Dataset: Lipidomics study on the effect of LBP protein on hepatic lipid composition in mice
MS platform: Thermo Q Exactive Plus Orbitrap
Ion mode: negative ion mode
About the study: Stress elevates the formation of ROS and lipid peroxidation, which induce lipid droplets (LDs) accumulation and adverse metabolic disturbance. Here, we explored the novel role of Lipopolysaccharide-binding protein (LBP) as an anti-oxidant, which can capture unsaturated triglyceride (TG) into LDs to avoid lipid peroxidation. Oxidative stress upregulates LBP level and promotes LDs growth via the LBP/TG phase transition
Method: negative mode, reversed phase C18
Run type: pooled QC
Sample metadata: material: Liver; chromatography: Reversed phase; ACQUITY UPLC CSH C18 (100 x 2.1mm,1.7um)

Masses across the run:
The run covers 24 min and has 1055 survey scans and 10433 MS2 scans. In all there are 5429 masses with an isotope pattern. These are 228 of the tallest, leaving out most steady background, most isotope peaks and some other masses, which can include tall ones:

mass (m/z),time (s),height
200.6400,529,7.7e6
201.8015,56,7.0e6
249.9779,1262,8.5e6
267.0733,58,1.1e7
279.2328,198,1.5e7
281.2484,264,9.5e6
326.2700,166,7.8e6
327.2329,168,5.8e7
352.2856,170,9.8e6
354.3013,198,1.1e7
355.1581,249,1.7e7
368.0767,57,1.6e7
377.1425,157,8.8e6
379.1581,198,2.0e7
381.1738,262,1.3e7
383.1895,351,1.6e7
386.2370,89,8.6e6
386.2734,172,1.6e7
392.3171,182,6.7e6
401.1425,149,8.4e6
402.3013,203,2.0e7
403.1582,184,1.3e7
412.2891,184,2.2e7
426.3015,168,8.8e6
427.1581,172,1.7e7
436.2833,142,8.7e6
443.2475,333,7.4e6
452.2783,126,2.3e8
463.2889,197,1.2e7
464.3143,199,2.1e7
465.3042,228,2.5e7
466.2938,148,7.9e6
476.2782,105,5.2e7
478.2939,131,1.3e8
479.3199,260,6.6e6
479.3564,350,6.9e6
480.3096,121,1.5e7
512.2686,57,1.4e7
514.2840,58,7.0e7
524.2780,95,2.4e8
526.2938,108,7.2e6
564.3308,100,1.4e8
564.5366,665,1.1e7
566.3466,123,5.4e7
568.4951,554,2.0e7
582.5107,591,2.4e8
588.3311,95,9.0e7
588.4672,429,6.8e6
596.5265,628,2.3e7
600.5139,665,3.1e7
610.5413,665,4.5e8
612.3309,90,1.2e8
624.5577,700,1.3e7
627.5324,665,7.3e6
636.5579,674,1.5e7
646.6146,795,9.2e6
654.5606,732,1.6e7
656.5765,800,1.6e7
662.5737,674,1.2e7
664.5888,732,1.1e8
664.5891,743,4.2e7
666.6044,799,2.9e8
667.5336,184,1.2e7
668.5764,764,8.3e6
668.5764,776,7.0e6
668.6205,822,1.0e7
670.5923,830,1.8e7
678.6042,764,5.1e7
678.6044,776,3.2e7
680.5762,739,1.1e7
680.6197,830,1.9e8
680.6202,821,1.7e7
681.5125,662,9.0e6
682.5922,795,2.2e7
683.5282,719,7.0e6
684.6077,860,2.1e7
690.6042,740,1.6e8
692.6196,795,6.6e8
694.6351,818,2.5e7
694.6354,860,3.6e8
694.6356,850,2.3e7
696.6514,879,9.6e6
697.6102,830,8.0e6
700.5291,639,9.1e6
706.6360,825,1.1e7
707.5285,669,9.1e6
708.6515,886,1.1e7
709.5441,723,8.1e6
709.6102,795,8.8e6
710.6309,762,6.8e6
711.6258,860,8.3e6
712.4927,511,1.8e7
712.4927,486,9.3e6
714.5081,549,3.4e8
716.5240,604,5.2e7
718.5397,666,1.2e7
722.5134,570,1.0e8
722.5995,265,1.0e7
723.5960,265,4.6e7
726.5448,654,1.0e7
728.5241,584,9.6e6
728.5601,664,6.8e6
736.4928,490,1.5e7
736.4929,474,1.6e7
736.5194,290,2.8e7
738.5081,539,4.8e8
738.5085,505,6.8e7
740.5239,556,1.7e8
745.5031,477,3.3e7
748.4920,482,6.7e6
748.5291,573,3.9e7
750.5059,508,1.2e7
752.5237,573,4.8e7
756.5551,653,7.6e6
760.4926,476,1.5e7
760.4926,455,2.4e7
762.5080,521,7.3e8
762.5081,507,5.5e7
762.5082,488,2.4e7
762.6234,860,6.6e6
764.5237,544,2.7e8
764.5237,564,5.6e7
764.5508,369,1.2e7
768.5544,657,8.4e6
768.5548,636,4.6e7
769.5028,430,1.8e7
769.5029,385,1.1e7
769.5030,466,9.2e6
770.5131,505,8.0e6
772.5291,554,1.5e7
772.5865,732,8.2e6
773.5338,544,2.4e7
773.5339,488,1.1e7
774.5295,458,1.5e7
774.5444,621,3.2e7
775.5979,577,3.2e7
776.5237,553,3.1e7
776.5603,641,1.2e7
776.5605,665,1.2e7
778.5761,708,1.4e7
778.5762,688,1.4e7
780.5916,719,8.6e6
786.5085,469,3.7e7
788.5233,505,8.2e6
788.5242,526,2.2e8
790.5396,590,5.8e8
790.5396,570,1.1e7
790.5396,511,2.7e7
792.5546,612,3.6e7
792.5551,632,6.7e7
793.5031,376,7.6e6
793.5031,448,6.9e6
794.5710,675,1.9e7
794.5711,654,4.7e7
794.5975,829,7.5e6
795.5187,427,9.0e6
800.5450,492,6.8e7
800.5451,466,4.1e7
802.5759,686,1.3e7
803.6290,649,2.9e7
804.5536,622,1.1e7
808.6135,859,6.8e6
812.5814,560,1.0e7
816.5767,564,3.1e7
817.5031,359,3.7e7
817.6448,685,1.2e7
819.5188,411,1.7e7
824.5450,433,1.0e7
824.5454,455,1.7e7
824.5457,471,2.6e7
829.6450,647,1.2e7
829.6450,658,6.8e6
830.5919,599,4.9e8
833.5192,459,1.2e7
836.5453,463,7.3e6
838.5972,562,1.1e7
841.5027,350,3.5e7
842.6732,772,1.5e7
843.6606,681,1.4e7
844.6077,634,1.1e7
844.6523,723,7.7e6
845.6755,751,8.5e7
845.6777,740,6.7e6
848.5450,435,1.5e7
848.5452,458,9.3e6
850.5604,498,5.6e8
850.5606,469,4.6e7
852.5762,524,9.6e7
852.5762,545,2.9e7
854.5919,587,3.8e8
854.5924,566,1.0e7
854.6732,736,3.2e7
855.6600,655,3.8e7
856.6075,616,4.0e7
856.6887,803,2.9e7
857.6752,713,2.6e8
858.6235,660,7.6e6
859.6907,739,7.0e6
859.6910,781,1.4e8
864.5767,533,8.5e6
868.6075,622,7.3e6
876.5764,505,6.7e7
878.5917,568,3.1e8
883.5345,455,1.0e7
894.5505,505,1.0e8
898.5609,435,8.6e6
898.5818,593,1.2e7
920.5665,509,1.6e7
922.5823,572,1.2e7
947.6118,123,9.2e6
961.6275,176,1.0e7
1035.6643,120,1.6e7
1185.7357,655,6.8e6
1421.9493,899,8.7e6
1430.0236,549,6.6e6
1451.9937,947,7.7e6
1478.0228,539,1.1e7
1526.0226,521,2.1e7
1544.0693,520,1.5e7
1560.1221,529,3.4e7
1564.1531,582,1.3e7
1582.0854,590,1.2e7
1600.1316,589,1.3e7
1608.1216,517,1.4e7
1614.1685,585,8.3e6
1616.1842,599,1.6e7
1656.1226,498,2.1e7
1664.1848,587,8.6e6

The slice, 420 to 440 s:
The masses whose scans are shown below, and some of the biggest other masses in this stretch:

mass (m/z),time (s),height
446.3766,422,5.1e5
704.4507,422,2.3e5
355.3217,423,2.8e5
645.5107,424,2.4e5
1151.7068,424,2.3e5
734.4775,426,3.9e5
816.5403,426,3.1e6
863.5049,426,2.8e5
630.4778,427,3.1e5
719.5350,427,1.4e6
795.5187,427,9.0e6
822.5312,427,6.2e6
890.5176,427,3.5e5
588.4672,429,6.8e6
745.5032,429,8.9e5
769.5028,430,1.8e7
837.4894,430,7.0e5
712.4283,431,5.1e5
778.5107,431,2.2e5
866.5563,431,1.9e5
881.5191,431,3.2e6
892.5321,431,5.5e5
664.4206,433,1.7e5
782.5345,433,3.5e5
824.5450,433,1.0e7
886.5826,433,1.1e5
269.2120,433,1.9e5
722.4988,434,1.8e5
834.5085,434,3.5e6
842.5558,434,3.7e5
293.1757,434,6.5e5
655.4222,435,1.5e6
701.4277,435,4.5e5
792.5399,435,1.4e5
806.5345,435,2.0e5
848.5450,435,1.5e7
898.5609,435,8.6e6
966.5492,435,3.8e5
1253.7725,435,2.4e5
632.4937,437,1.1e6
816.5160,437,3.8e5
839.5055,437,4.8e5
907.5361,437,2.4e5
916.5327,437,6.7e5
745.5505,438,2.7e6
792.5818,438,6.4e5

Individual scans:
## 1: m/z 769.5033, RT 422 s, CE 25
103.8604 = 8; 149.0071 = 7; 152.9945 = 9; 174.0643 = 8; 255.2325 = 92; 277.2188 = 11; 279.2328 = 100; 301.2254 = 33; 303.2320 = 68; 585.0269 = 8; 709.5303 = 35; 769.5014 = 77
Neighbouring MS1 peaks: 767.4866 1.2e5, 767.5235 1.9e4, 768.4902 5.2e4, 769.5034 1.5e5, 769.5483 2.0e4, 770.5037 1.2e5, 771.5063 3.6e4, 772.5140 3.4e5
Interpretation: Level 3: PG 36:4 | C42H75O10P | [M-H]-.
Peak formulas, by exact mass:
- 769.5014 precursor
- 303.2320 C20H31O2-
- 279.2328 C18H31O2-
- 255.2325 C16H31O2-

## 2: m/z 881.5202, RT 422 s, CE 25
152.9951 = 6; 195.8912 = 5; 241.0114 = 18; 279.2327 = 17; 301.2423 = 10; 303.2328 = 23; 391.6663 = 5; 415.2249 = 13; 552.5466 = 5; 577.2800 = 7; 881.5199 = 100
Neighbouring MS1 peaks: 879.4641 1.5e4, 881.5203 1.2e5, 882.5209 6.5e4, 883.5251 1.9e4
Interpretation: Fragments are those of a phosphatidylinositol. Mass fits PI 18:2_20:4, C47H79O13P, as [M-H]-.
Peak formulas, by exact mass:
- 881.5199 precursor
- 415.2249 C21H36O6P-
- 303.2328 C20H31O2-
- 279.2327 C18H31O2-
- 241.0114 C6H10O8P-
- 152.9951 C3H6O5P-

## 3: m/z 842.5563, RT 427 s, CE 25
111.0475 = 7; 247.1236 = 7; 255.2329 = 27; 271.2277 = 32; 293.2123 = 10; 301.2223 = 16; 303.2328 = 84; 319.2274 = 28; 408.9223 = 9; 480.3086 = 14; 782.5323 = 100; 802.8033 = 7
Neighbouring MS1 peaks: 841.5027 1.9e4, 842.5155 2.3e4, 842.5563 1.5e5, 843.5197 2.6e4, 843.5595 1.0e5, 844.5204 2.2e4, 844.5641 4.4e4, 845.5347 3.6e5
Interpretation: Lipid PC 36:4;O (C44H80NO9P, [M+HCOO]-); chains and positions are not fixed. Confidence 0.91.
Peak formulas, by exact mass:
- 782.5323 C43H77NO9P- loss of C2H4O2
- 480.3086 C23H47NO7P-
- 319.2274 C20H31O3-
- 303.2328 C20H31O2-
- 293.2123 C18H29O3-
- 271.2277 C16H31O3-
- 255.2329 C16H31O2-

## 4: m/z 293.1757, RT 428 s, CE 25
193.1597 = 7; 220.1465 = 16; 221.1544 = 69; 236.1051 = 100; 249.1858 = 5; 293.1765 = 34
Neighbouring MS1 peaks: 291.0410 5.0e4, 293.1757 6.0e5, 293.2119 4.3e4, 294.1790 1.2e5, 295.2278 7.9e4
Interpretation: The ion is C17H25O4-. Confidence 1.00.
Peak formulas, by exact mass:
- 293.1765 precursor
- 249.1858 C16H25O2- loss of CO2
- 236.1051 C13H16O4-•
- 221.1544 C14H21O2- loss of C3H4O2
- 220.1465 C14H20O2-•
- 193.1597 C13H21O-

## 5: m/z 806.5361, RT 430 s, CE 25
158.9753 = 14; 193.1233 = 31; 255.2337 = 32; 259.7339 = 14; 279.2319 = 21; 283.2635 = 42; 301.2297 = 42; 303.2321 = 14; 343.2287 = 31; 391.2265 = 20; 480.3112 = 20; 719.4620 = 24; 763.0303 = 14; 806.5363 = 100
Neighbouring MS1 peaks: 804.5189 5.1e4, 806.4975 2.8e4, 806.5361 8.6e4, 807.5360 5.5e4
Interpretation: Likely the lipid PE 40:6;O (C45H78NO9P, [M-H]-). A better scan would help confirm this. Confidence 0.90.
Peak formulas, by exact mass:
- 806.5363 precursor
- 480.3112 C30H42NO4-
- 391.2265 C26H31O3-
- 303.2321 C20H31O2-
- 283.2635 C18H35O2-
- 279.2319 C18H31O2-
- 255.2337 C16H31O2-
- 193.1233 C12H17O2-

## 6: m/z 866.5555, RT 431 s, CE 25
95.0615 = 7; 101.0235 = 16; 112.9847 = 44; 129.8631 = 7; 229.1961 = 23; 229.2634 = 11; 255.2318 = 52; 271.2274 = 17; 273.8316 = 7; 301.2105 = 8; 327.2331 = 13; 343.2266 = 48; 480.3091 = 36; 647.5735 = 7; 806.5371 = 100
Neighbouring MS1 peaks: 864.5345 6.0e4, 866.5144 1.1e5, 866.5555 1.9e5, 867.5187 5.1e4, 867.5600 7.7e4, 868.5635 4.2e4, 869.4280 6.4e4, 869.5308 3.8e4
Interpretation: The ion is C47H81NO11P-. Confidence 0.99.
Peak formulas, by exact mass:
- 480.3091 C23H47NO7P-
- 343.2266 C22H31O3-
- 327.2331 C22H31O2-
- 271.2274 C16H31O3-
- 255.2318 C16H31O2-
- 229.1961 C17H25-
- 101.0235 C4H5O3-

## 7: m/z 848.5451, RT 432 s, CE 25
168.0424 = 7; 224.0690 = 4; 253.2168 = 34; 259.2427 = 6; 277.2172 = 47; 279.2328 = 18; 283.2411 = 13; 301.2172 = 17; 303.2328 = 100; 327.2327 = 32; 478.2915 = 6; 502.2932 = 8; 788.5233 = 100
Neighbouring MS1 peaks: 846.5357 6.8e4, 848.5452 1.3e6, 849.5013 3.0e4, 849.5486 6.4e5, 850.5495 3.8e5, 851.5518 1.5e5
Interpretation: phosphatidylcholine; PC 38:7; C46H78NO8P; [M+HCOO]-.
Peak formulas, by exact mass:
- 788.5233 C45H75NO8P- loss of C2H4O2
- 502.2932 C25H45NO7P-
- 327.2327 C22H31O2-
- 303.2328 C20H31O2-
- 301.2172 C20H29O2-
- 279.2328 C18H31O2-
- 277.2172 C18H29O2-
- 259.2427 C19H31-
- 253.2168 C16H29O2-
- 224.0690 C7H15NO5P-
- 168.0424 C4H11NO4P-

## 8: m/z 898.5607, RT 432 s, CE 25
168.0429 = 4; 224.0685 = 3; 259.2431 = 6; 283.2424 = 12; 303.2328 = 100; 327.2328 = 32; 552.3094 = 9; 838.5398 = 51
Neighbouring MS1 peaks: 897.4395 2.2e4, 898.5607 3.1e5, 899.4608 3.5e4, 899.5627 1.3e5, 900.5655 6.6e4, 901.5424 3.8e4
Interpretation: [M+HCOO]- of PC 20:4_22:6, C50H80NO8P (rule-based lipid annotation). Double-bond positions are not determined.
Peak formulas, by exact mass:
- 838.5398 C49H77NO8P- loss of C2H4O2
- 552.3094 C29H47NO7P-
- 327.2328 C22H31O2-
- 303.2328 C20H31O2-
- 283.2424 C21H31-
- 259.2431 C19H31-

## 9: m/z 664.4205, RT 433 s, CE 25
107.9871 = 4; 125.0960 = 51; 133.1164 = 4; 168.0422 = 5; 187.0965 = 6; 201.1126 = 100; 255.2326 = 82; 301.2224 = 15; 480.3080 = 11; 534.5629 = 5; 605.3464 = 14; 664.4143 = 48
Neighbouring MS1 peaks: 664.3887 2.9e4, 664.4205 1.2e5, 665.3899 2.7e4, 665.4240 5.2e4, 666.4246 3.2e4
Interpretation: Likely formula C33H64NO10P ([M-H]-, ion C33H63NO10P-). Confidence 0.99.
Peak formulas, by exact mass:
- 664.4143 precursor
- 605.3464 C30H54O10P- loss of C3H9N
- 480.3080 C23H47NO7P-
- 255.2326 C16H31O2-
- 201.1126 C10H17O4-
- 187.0965 C9H15O4-
- 168.0422 C4H11NO4P-

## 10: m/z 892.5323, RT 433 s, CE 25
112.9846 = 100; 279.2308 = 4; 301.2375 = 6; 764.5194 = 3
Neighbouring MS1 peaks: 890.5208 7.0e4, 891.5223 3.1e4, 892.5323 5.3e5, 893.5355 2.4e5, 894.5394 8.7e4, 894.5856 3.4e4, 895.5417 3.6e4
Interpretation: Ion formula probably C46H80NNaO12P-. This ion alone may not settle the call. Confidence 0.60.
Peak formulas, by exact mass:
- 301.2375 C17H33O4-
- 279.2308 C16H32NaO2-
- 112.9846 C2H2NaO4-

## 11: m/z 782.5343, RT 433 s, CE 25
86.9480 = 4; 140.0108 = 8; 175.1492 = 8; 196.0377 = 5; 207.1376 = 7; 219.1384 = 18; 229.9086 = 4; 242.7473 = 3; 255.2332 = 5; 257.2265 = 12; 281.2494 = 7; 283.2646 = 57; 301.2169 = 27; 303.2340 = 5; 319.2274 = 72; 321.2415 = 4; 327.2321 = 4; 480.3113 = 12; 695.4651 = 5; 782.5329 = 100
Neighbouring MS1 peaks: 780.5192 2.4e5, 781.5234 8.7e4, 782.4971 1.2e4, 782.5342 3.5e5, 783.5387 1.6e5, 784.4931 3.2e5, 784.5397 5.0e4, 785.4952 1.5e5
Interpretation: Appears at about the same time as scan 3, whose fragments include this mass, so it may be a piece formed before the scan. From this scan alone: The ion is C43H77NO9P-. Confidence 1.00.
Peak formulas, by exact mass:
- 782.5329 precursor
- 695.4651 C39H68O8P- loss of C4H9NO
- 327.2321 C22H31O2-
- 319.2274 C20H31O3-
- 301.2169 C20H29O2-
- 283.2646 C18H35O2-
- 257.2265 C19H29-
- 255.2332 C16H31O2-
- 219.1384 C14H19O2-
- 196.0377 C5H11NO5P-
- 175.1492 C13H19-
- 140.0108 C2H7NO4P-

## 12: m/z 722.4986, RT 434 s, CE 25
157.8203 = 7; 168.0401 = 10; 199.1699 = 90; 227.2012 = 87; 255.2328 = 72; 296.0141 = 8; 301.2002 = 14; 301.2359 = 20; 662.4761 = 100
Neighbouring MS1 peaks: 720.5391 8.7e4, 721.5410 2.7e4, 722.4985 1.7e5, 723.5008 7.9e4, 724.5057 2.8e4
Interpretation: PC 28:0, C36H72NO8P, [M+HCOO]-; phosphatidylcholine by its class-specific fragments. Sum composition; the individual chains are not resolved.
Peak formulas, by exact mass:
- 662.4761 C35H69NO8P- loss of C2H4O2
- 255.2328 C16H31O2-
- 227.2012 C14H27O2-
- 199.1699 C12H23O2-

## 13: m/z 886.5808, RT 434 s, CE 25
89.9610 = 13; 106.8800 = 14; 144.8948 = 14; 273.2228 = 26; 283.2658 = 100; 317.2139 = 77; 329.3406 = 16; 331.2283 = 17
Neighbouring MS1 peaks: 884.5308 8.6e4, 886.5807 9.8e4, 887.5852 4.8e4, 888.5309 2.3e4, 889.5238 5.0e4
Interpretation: Ion formula probably C47H85NO12P-.

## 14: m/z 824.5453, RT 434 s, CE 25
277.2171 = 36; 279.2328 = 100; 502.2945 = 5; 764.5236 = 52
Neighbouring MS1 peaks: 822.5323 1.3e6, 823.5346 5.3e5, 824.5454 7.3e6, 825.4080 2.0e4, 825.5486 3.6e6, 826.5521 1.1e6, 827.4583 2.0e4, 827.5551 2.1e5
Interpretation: Fragments are those of a phosphatidylcholine. Mass fits PC 18:2_18:3, C44H78NO8P, as [M+HCOO]-.
Peak formulas, by exact mass:
- 764.5236 C43H75NO8P- loss of C2H4O2
- 502.2945 C25H45NO7P-
- 279.2328 C18H31O2-
- 277.2171 C18H29O2-

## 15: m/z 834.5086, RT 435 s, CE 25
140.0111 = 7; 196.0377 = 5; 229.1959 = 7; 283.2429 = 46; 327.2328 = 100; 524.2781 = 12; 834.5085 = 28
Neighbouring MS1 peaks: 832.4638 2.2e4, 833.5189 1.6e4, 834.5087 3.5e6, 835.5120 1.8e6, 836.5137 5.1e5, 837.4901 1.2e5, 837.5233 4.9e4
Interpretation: [M-H]- of PE 22:6_22:6, C49H74NO8P (rule-based lipid annotation). Chain lengths come from the fragments; sn-positions and double-bond positions are open.
Peak formulas, by exact mass:
- 834.5085 precursor
- 524.2781 C27H43NO7P-
- 327.2328 C22H31O2-
- 283.2429 C21H31-
- 229.1959 C17H25-
- 196.0377 C5H11NO5P-
- 140.0111 C2H7NO4P-

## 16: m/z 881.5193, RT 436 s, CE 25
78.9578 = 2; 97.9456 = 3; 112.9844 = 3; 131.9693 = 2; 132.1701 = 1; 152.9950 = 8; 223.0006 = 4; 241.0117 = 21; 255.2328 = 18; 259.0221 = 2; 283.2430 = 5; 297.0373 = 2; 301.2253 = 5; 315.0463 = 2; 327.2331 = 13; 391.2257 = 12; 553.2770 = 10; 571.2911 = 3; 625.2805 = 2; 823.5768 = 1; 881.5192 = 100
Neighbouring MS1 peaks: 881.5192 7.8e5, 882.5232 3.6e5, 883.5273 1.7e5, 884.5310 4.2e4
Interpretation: Level 3: PI 16:0_22:6 | C47H79O13P | [M-H]-.
Peak formulas, by exact mass:
- 881.5192 precursor
- 571.2911 C32H43O9-
- 553.2770 C25H46O11P-
- 391.2257 C19H36O6P-
- 327.2331 C22H31O2-
- 297.0373 C9H14O9P-
- 283.2430 C21H31-
- 259.0221 C6H12O9P-
- 255.2328 C16H31O2-
- 241.0117 C6H10O8P-
- 223.0006 C6H8O7P-
- 152.9950 C3H6O5P-

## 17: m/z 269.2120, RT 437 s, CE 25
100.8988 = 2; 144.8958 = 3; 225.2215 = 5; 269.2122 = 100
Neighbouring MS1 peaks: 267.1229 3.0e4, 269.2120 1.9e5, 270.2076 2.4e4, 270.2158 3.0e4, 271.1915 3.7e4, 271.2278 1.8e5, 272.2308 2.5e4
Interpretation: Ion formula probably C16H29O3-. Confidence 0.68.
Peak formulas, by exact mass:
- 269.2122 precursor
- 225.2215 C15H29O- loss of CO2

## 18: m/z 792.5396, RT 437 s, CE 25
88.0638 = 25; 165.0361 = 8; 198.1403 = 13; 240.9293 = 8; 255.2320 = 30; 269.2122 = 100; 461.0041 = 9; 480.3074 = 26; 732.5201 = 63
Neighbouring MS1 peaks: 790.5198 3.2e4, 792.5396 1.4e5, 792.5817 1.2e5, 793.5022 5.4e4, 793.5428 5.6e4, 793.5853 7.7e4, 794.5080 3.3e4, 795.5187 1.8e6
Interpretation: Tentatively the lipid PC 32:1;O (C40H78NO9P, [M+HCOO]-). Confidence 0.91.
Peak formulas, by exact mass:
- 480.3074 C27H44O7-•
- 269.2122 C16H29O3-
- 255.2320 C16H31O2-
- 198.1403 C15H18-•

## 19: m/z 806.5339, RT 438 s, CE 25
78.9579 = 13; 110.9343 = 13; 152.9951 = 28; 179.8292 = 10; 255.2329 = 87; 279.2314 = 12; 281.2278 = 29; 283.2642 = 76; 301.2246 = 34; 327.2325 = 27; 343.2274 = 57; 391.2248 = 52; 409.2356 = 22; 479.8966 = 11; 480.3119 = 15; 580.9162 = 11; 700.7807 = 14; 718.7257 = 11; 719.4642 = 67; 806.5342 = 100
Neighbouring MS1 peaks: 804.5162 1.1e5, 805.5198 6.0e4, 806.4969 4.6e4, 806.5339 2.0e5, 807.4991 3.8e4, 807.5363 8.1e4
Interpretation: Likely formula C45H78NO9P ([M-H]-, ion C45H77NO9P-). Confidence 0.95. Likely class: Glycerophospholipids.
Peak formulas, by exact mass:
- 806.5342 precursor
- 719.4642 C41H68O8P- loss of C4H9NO
- 480.3119 C30H42NO4-
- 409.2356 C19H38O7P-
- 391.2248 C19H36O6P-
- 343.2274 C22H31O3-
- 327.2325 C22H31O2-
- 283.2642 C18H35O2-
- 281.2278 C21H29-
- 255.2329 C16H31O2-
- 152.9951 C3H6O5P-

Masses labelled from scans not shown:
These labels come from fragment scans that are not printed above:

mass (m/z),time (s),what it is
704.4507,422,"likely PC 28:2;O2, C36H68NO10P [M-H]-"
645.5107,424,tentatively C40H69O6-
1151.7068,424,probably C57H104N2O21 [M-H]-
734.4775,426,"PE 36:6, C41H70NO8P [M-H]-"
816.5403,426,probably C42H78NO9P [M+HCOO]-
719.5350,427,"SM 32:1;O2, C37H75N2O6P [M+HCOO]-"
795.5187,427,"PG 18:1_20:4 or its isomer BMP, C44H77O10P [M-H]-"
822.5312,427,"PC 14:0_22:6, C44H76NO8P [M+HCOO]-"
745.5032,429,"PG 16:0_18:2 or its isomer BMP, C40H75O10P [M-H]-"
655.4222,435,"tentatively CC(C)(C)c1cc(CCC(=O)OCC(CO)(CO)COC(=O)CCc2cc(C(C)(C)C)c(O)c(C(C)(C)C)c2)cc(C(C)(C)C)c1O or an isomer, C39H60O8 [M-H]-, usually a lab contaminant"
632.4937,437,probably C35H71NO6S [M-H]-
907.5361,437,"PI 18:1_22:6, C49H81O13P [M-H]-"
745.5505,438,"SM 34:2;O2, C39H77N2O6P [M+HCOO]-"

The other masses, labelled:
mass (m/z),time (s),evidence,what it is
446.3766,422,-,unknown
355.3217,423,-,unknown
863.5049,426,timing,probably [M-H+HCOONa]- of the molecule that gives 795.5187 (PG 18:1_20:4 or its isomer BMP)
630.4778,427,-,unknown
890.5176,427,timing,probably [M+HCOO+HCOONa]- of the molecule that gives 822.5312 (PC 14:0_22:6)
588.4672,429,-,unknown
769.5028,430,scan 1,"PG 36:4 or its isomer BMP, C42H75O10P [M-H]-"
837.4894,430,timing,probably [M-H+HCOONa]- of the molecule that gives 769.5028 (PG 36:4 or its isomer BMP)
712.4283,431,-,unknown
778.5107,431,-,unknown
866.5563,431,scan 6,C47H81NO11P-
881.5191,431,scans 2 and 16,"PI 18:2_20:4, C47H79O13P [M-H]-"
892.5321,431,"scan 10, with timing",probably [M+HCOO+HCOONa]- of the molecule that gives 824.5450 (PC 18:2_18:3)
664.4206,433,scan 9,probably C33H64NO10P [M-H]-
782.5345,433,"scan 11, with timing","C43H77NO9P-, probably an in-source fragment of the molecule that gives 842.5558 (PC 36:4;O)"
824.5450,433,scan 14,"PC 18:2_18:3, C44H78NO8P [M+HCOO]-"
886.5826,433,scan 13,tentatively C47H85NO12P-
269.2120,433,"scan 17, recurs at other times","tentatively C16H29O3- (perhaps background, or a peak's tail)"
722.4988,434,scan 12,"PC 28:0, C36H72NO8P [M+HCOO]-"
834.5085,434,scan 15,"PE 22:6_22:6, C49H74NO8P [M-H]-"
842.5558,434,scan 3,"PC 36:4;O, C44H80NO9P [M+HCOO]-"
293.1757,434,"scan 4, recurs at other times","C17H25O4- (perhaps background, or a peak's tail)"
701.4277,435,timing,"probably [M+HCOO]- of the molecule that gives 655.4222 (C39H60O8), usually a lab contaminant"
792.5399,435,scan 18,"tentatively PC 32:1;O, C40H78NO9P [M+HCOO]-"
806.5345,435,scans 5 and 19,"likely PE 40:6;O, C45H78NO9P [M-H]-"
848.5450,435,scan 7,"PC 38:7, C46H78NO8P [M+HCOO]-"
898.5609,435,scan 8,"PC 20:4_22:6, C50H80NO8P [M+HCOO]-"
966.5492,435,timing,probably [M+HCOO+HCOONa]- of the molecule that gives 898.5609 (PC 20:4_22:6)
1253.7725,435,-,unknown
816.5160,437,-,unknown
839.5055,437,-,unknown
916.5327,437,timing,probably [M+HCOO+HCOONa]- of the molecule that gives 848.5450 (PC 38:7)
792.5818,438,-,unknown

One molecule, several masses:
- At 427 s, 2 masses probably come from one molecule, PG 18:1_20:4 or its isomer BMP (C44H77O10P): 795.5187 [M-H]- and 863.5049 [M-H+HCOONa]-.
- At 427 s, 2 masses probably come from one molecule, PC 14:0_22:6 (C44H76NO8P): 822.5312 [M+HCOO]- and 890.5176 [M+HCOO+HCOONa]-.
- At 430 s, 2 masses probably come from one molecule, PG 36:4 or its isomer BMP (C42H75O10P): 769.5028 [M-H]- and 837.4894 [M-H+HCOONa]-.
- At 433 s, 2 masses probably come from one molecule, PC 18:2_18:3 (C44H78NO8P): 824.5450 [M+HCOO]- and 892.5321 [M+HCOO+HCOONa]-.
- At 434 s, 2 masses probably come from one molecule, PC 36:4;O (C44H80NO9P): 842.5558 [M+HCOO]- and 782.5345 fragment.
- At 435 s, 2 masses probably come from one molecule, PC 38:7 (C46H78NO8P): 848.5450 [M+HCOO]- and 916.5327 [M+HCOO+HCOONa]-.
- At 435 s, 2 masses probably come from one molecule, PC 20:4_22:6 (C50H80NO8P): 898.5609 [M+HCOO]- and 966.5492 [M+HCOO+HCOONa]-.
- At 435 s, 2 masses probably come from one molecule, tentatively CC(C)(C)c1cc(CCC(=O)OCC(CO)(CO)COC(=O)CCc2cc(C(C)(C)C)c(O)c(C(C)(C)C)c2)cc(C(C)(C)C)c1O or an isomer (C39H60O8), usually a lab contaminant: 655.4222 [M-H]- and 701.4277 [M+HCOO]-.